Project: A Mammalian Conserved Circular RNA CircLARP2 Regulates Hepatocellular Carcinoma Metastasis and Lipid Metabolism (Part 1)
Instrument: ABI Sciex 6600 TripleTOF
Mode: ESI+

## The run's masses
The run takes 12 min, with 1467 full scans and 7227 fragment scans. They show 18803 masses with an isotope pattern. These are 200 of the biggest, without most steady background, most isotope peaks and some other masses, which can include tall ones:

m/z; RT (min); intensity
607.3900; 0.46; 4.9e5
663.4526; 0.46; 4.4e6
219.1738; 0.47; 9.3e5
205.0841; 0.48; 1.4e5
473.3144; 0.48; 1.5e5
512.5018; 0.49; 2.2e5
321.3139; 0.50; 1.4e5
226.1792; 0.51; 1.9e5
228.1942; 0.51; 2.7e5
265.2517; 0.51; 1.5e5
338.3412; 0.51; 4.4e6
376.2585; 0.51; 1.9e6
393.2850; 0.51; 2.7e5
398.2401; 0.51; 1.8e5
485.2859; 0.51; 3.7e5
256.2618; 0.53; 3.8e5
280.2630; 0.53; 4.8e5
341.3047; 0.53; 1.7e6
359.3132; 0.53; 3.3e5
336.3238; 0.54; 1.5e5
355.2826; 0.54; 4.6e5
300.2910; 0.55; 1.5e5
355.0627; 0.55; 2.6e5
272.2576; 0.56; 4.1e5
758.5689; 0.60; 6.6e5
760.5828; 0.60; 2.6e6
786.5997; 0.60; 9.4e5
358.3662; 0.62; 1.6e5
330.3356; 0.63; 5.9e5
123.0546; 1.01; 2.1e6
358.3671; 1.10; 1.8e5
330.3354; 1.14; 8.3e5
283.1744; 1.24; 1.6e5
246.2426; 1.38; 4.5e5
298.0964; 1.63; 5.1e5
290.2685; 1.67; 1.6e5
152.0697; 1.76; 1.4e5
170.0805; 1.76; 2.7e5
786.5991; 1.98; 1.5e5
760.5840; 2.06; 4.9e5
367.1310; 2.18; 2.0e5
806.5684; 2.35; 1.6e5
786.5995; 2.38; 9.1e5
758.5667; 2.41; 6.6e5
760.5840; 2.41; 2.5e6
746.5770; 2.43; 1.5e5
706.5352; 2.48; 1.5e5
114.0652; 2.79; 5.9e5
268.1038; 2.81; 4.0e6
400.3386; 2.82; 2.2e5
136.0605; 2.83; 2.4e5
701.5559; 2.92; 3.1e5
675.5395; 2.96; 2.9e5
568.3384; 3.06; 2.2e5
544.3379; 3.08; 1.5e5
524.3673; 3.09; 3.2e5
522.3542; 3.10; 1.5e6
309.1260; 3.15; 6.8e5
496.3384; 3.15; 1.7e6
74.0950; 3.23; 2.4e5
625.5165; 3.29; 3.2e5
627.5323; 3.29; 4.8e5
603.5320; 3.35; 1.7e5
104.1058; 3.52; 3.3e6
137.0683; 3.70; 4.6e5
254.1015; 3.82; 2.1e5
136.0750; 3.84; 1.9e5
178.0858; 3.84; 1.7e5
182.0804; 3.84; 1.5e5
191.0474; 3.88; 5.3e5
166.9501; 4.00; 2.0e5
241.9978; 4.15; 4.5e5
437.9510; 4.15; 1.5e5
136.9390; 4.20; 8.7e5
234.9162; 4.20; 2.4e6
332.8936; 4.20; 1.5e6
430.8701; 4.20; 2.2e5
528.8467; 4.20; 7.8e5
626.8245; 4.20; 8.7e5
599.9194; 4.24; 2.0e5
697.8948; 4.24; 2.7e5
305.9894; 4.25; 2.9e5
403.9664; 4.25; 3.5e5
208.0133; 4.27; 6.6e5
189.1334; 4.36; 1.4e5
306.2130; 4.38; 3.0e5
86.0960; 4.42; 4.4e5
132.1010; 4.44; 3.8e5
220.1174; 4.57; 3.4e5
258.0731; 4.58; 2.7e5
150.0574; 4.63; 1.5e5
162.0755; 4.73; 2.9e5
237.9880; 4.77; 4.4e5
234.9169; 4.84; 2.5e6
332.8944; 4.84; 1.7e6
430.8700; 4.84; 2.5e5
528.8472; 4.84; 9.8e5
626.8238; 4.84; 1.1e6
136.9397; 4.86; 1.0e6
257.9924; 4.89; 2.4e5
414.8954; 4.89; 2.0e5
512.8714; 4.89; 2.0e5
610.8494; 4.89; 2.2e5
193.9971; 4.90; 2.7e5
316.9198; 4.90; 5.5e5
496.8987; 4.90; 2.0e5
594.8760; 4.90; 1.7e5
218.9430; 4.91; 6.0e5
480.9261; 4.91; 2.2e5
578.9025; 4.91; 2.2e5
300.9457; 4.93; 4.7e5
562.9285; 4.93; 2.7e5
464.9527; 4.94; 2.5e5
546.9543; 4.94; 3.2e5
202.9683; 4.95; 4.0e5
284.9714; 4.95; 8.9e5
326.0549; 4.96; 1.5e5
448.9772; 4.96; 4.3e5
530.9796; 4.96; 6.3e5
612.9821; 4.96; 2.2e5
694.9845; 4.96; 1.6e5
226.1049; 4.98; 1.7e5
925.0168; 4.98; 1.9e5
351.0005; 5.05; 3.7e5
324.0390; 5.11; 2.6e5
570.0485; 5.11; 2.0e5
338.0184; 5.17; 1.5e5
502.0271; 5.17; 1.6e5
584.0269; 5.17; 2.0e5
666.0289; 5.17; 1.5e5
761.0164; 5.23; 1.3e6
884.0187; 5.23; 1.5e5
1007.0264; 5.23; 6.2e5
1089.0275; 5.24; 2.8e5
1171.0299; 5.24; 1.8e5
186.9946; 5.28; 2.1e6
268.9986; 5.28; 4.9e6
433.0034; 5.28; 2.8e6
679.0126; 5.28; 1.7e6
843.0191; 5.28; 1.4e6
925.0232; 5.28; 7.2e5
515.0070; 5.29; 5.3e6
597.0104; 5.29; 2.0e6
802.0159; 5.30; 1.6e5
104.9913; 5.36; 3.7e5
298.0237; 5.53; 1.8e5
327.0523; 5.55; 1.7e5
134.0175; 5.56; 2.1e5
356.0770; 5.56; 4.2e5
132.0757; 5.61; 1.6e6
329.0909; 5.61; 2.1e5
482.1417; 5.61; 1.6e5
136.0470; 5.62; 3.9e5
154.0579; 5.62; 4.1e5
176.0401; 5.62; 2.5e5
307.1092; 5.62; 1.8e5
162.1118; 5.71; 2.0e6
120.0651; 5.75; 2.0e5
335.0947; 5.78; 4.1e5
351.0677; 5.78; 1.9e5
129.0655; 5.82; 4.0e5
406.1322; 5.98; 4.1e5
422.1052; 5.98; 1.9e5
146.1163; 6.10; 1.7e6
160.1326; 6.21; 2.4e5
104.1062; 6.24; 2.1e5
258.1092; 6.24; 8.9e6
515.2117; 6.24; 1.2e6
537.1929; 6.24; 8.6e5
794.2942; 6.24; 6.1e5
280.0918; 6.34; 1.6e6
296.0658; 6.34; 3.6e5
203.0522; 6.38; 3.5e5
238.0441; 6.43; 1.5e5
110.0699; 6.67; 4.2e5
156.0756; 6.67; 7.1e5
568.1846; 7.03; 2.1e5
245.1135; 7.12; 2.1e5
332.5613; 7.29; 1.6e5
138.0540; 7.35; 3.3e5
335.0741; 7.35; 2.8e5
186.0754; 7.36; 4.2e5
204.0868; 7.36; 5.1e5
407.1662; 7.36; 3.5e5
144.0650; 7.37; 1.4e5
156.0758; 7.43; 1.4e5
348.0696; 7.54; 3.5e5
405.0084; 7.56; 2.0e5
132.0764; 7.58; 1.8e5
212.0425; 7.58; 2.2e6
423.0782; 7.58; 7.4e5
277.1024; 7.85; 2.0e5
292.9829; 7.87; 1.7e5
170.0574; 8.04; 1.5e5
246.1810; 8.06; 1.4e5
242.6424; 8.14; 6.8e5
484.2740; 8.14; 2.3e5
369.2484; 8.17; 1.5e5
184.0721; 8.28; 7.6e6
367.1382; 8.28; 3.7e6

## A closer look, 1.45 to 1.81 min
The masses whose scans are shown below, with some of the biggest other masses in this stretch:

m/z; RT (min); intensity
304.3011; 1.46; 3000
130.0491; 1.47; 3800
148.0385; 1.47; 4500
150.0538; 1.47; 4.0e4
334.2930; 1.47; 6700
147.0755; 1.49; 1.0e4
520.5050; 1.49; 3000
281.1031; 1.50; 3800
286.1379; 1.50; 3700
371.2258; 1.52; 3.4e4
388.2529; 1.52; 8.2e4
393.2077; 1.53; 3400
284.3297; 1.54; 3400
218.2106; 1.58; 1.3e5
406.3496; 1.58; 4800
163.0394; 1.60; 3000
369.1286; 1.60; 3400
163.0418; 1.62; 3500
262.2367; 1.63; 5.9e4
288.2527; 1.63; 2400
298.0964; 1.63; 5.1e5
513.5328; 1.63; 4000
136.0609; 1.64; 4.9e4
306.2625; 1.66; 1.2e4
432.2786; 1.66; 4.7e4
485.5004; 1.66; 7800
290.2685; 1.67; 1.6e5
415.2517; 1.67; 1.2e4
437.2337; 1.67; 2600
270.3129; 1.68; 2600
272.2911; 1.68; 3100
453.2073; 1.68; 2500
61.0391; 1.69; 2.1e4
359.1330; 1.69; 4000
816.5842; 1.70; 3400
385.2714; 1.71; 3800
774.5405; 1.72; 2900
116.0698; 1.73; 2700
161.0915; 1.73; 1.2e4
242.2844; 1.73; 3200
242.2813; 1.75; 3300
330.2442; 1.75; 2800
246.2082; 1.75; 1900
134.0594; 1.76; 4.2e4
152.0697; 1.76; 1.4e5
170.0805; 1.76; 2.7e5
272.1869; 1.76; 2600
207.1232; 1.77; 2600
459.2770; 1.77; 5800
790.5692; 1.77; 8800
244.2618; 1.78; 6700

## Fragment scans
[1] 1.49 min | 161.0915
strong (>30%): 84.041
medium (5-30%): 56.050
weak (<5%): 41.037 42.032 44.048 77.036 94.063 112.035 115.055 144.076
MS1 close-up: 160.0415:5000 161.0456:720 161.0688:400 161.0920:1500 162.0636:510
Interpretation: The ion is C6H13N2O3+. This ion alone may not settle the call. Much of the strong signal is not assigned to this ion.

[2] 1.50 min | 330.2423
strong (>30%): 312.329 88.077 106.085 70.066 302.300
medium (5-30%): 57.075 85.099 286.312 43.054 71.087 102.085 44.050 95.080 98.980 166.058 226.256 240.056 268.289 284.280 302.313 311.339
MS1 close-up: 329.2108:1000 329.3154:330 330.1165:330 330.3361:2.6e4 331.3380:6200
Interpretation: Fragments with one fitting formula: 106.085 C4H12NO2+, 70.066 C4H8N+, 44.050 C2H6N+, 43.054 C3H7+. The spectrum may be mixed.

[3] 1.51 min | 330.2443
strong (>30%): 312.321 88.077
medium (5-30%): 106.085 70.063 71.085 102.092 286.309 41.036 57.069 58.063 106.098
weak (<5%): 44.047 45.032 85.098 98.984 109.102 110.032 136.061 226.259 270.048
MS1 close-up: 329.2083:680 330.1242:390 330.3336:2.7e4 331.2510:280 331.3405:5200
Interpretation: Fragments with one fitting formula: 106.098 C3H12N3O+, 106.085 C4H12NO2+, 71.085 C5H11+, 57.069 C4H9+. The spectrum may be mixed.

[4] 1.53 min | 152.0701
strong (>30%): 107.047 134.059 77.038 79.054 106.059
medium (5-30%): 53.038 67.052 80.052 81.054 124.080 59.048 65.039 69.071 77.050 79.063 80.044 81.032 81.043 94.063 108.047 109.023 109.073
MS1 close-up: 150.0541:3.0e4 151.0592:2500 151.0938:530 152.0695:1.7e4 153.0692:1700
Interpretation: The ion is C8H10NO2+. A better scan would help confirm this. Much of the strong signal is not assigned to this ion.

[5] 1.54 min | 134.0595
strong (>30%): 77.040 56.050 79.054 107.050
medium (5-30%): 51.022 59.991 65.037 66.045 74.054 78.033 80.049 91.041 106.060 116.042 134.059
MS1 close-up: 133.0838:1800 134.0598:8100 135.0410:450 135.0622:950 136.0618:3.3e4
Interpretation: Appears at about the same time as scan 4, whose fragments include this mass, so it may be a piece formed before the scan. Without that clue: The ion is C8H8NO+. Possibly formed in the source.

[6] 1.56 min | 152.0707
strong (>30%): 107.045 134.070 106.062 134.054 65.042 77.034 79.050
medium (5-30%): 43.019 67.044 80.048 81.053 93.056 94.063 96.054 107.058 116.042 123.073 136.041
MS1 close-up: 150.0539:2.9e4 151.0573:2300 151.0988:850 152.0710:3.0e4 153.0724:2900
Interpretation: Tentative composition C8H10NO2+. Much of the strong signal is not assigned to this ion.

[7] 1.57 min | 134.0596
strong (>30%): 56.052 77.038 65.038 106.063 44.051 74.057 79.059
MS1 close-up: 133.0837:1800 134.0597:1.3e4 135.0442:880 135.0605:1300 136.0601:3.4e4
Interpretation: Appears at about the same time as scan 4, which has this ion among its fragments, so it may be a piece broken off in the ion source. From this scan alone: The ion is C8H8NO+. A better scan would help confirm this.

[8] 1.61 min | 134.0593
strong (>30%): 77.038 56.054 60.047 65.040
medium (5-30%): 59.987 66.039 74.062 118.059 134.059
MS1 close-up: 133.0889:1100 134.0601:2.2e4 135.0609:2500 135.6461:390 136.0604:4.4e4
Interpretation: Appears at about the same time as scan 4, which has this ion among its fragments, so it may be a piece formed before the scan. Going by this scan only: Tentative composition C8H8NO+. Possibly formed in the source. Much of the strong signal is not assigned to this ion.

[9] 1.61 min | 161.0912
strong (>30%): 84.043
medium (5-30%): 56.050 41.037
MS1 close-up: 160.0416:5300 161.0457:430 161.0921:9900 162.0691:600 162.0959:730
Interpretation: Likely formula C6H12N2O3 ([M+H]+, ion C6H13N2O3+).
Chance of each structure for C6H12N2O3 [M+H]+:
Methyl 2,5-diamino-5-oxopentanoate, COC(=O)C(N)CCC(N)=O (0.12)
none of these (0.88)
Fragment ions:
84.043 C4H6NO+ loss of C2H7NO2
56.050 C3H6N+ loss of C3H7NO3
41.037 C3H5+ loss of C3H8N2O3

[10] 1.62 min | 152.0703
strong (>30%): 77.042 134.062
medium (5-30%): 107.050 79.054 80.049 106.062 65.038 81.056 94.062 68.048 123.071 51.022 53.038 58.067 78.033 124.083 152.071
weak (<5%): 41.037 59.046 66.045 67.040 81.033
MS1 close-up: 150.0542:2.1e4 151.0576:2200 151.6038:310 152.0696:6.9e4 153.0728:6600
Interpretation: The ion is C8H10NO2+.

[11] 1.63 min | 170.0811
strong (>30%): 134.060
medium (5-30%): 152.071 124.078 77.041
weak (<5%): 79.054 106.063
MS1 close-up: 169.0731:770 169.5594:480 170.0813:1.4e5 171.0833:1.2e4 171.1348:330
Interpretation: Putatively pyridoxine (C8H11NO3, [M+H]+): Cc1ncc(CO)c(CO)c1O. Belongs to Organoheterocyclic compounds / Pyridines and derivatives.
Fragment ions:
152.071 C8H10NO2+ loss of H2O
134.060 C8H8NO+ loss of 2 H2O
79.054 C6H7+ loss of C2H5NO3

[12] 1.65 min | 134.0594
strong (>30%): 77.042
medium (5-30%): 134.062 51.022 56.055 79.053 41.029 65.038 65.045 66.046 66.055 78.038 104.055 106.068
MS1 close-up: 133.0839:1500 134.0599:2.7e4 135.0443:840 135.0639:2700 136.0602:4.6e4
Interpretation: Elutes with scan 11, whose fragments include this mass, so it may be a piece formed before the scan. Without that clue: The ion is C8H8NO+. This ion alone may not settle the call. Much of the strong signal is not assigned to this ion.

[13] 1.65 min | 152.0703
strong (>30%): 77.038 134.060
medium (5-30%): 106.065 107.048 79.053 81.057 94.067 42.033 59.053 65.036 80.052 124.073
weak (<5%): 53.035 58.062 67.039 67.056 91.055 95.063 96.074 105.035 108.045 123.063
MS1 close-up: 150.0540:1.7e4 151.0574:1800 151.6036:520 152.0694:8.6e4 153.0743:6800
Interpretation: Elutes with scan 11, and the two masses fit one molecule, C8H11NO3, as [M+H]+ there and [M+H-H2O]+ here. The ion is then C8H10NO2+.
Fragment ions:
134.060 C8H8NO+ loss of H2O
108.045 C6H6NO+ loss of C2H4O
107.048 C7H7O+ loss of CH3NO
106.065 C7H8N+ loss of CH2O2
91.055 C7H7+ loss of CH3NO2
79.053 C6H7+ loss of C2H3NO2
77.038 C6H5+ loss of C2H5NO2
42.033 C2H4N+ loss of C6H6O2

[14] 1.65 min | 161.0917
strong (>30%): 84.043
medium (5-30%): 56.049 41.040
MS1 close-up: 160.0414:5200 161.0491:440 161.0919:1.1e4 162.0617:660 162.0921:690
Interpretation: Likely formula C6H12N2O3 ([M+H]+, ion C6H13N2O3+).
Chance of each structure for C6H12N2O3 [M+H]+:
Methyl 2,5-diamino-5-oxopentanoate, COC(=O)C(N)CCC(N)=O (0.12)
none of these (0.88)
Fragment ions:
84.043 C4H6NO+ loss of C2H7NO2
56.049 C3H6N+ loss of C3H7NO3

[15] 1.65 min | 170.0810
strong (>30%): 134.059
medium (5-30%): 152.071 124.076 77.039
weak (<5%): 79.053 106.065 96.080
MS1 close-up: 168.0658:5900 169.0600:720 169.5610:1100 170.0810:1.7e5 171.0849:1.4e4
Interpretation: [M+H]+, C8H11NO3, Cc1ncc(CO)c(CO)c1O, pyridoxine [level 2]. (Organoheterocyclic compounds > Pyridines and derivatives).
Fragment ions:
152.071 C8H10NO2+ loss of H2O
134.059 C8H8NO+ loss of 2 H2O
124.076 C7H10NO+ loss of CH2O2
106.065 C7H8N+ loss of CH2O2 + H2O
96.080 C6H10N+ loss of C2H2O3
79.053 C6H7+ loss of C2H5NO3
77.039 C6H5+ loss of C2H7NO3

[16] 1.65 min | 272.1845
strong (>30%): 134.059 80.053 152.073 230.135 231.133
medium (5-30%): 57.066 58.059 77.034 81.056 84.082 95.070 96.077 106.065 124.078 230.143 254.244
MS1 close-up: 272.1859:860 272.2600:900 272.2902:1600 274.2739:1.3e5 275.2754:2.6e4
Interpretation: Tentative composition C14H26NO4+. A better scan would help confirm this. The spectrum may be mixed.

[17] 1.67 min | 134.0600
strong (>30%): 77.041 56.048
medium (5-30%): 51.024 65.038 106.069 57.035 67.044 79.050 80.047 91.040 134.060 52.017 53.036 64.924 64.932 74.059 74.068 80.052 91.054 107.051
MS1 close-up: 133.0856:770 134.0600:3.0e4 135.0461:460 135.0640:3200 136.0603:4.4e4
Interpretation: Comes out with scan 11, which has this ion among its fragments, so it may be a piece formed before the scan. Without that clue: The ion is C8H8NO+. This ion alone may not settle the call. Much of the strong signal is not assigned to this ion.

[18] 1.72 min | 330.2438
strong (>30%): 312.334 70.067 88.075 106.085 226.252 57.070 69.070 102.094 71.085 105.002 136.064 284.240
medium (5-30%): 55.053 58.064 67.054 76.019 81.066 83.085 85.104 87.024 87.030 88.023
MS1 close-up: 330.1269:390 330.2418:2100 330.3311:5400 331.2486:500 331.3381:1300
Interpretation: Neutral losses: CH2O2 to 284.240. Fragments with one fitting formula: 106.085 C4H12NO2+, 88.075 C4H10NO+, 83.085 C6H11+, 71.085 C5H11+, 69.070 C5H9+, 58.064 C3H8N+, 57.070 C4H9+, 55.053 C4H7+. The spectrum may be mixed.

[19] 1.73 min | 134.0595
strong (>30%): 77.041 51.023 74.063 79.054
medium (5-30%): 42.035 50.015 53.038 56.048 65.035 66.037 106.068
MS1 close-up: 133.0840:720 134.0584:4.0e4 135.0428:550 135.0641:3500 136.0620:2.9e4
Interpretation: Elutes with scan 11, whose fragments include this mass, so it may be a piece formed before the scan. Going by this scan only: The ion is C8H8NO+. This ion alone may not settle the call. Much of the strong signal is not assigned to this ion.

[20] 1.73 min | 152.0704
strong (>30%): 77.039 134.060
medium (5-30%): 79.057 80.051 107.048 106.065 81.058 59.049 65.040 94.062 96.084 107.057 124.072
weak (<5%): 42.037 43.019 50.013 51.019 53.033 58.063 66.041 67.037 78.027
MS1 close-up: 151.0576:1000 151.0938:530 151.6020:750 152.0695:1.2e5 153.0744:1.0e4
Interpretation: Appears at about the same time as scan 11, and the two masses fit one molecule, C8H11NO3, as [M+H]+ there and [M+H-H2O]+ here. The ion is then C8H10NO2+.
Chance of each structure for C8H9NO2 [M+H]+:
4-Hydroxyphenylacetamide, NC(=O)Cc1ccc(O)cc1 (0.15)
none of these (0.85)
Fragment ions:
134.060 C8H8NO+ loss of H2O
107.048 C7H7O+ loss of CH3NO
106.065 C7H8N+ loss of CH2O2
80.051 C5H6N+ loss of C3H4O2
77.039 C6H5+ loss of C2H5NO2
59.049 C3H7O+ loss of C5H3NO

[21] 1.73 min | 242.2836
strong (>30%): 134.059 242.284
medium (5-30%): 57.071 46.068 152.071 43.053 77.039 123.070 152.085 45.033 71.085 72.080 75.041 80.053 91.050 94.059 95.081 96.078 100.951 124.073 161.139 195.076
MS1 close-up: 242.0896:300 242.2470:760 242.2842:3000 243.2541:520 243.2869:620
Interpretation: The ion is C16H36N+. A better scan would help confirm this. Much of the strong signal is not assigned to this ion.

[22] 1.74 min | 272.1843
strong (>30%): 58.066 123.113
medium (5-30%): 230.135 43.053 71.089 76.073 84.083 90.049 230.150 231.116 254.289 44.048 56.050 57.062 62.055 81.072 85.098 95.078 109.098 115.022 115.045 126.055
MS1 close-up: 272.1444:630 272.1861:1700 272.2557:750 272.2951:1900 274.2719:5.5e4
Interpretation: Tentative composition C14H26NO4+. The spectrum may be mixed.

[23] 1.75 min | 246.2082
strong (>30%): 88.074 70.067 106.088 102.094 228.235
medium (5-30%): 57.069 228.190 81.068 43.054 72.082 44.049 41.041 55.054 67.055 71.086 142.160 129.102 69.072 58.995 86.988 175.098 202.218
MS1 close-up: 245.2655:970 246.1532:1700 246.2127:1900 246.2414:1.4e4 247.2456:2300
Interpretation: The ion is C13H28NO3+. A better scan would help confirm this. Much of the strong signal is not assigned to this ion.

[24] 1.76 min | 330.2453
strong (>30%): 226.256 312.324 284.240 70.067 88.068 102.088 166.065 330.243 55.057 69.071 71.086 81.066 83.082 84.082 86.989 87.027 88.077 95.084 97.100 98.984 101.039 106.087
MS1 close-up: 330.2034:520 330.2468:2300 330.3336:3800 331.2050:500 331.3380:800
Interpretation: Neutral losses: CH2O2 to 284.240. Fragments with one fitting formula: 106.087 C4H12NO2+, 101.039 C8H5+, 97.100 C7H13+, 84.082 C5H10N+, 71.086 C5H11+, 69.071 C5H9+. The spectrum may be mixed.

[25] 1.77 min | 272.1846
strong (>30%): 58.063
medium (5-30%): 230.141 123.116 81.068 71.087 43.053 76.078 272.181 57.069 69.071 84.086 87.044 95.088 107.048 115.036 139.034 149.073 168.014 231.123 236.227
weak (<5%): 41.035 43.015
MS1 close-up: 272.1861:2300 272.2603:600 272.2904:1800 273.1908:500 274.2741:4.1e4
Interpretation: Tentative composition C14H26NO4+. Much of the strong signal is not assigned to this ion. The spectrum may be mixed.

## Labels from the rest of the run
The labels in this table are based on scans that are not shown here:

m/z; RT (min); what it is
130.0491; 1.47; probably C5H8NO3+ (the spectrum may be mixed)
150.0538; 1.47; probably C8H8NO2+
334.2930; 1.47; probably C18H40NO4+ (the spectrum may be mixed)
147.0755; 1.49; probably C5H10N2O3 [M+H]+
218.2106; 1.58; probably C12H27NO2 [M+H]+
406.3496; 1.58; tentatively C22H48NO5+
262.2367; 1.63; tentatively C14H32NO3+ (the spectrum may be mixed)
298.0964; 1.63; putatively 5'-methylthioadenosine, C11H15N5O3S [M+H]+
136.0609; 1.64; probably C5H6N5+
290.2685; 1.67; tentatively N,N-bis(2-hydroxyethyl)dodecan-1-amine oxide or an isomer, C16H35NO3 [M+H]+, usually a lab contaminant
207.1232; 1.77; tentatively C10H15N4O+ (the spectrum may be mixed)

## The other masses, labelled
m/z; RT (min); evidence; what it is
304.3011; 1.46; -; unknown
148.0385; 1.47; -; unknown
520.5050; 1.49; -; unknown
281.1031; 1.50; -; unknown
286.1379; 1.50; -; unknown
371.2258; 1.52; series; probably an ethoxylated polymer, one of a series 44.026 Da apart in neutral mass
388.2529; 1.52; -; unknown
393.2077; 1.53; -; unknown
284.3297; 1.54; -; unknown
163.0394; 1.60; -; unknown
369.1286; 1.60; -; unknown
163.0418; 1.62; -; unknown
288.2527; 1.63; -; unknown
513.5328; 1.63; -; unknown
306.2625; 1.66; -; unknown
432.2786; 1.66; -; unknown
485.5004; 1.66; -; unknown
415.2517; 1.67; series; probably an ethoxylated polymer, one of a series 44.026 Da apart in neutral mass
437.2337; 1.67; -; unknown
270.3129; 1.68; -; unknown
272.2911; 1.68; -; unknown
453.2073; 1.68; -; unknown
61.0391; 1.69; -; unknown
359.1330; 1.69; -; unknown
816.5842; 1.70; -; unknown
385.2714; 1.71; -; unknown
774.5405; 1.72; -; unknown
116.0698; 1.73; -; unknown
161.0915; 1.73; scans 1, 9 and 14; probably C6H12N2O3 [M+H]+
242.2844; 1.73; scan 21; probably C16H36N+ (the spectrum may be mixed)
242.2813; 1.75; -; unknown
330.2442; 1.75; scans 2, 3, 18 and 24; unknown
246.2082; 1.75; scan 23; probably C13H28NO3+ (the spectrum may be mixed)
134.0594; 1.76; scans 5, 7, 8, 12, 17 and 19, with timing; C8H8NO+, probably an in-source fragment of the molecule that gives 170.0805 (putatively pyridoxine)
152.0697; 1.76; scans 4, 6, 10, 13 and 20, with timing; probably [M+H-H2O]+ of the molecule that gives 170.0805 (putatively pyridoxine)
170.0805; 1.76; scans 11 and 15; putatively pyridoxine, C8H11NO3 [M+H]+
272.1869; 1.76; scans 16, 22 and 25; tentatively C14H26NO4+ (the spectrum may be mixed)
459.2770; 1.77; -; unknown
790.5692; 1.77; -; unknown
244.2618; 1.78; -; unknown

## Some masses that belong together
- At 1.76 min, 3 masses probably come from one molecule, putatively pyridoxine (C8H11NO3): 170.0805 [M+H]+, 152.0697 [M+H-H2O]+ and 134.0594 fragment.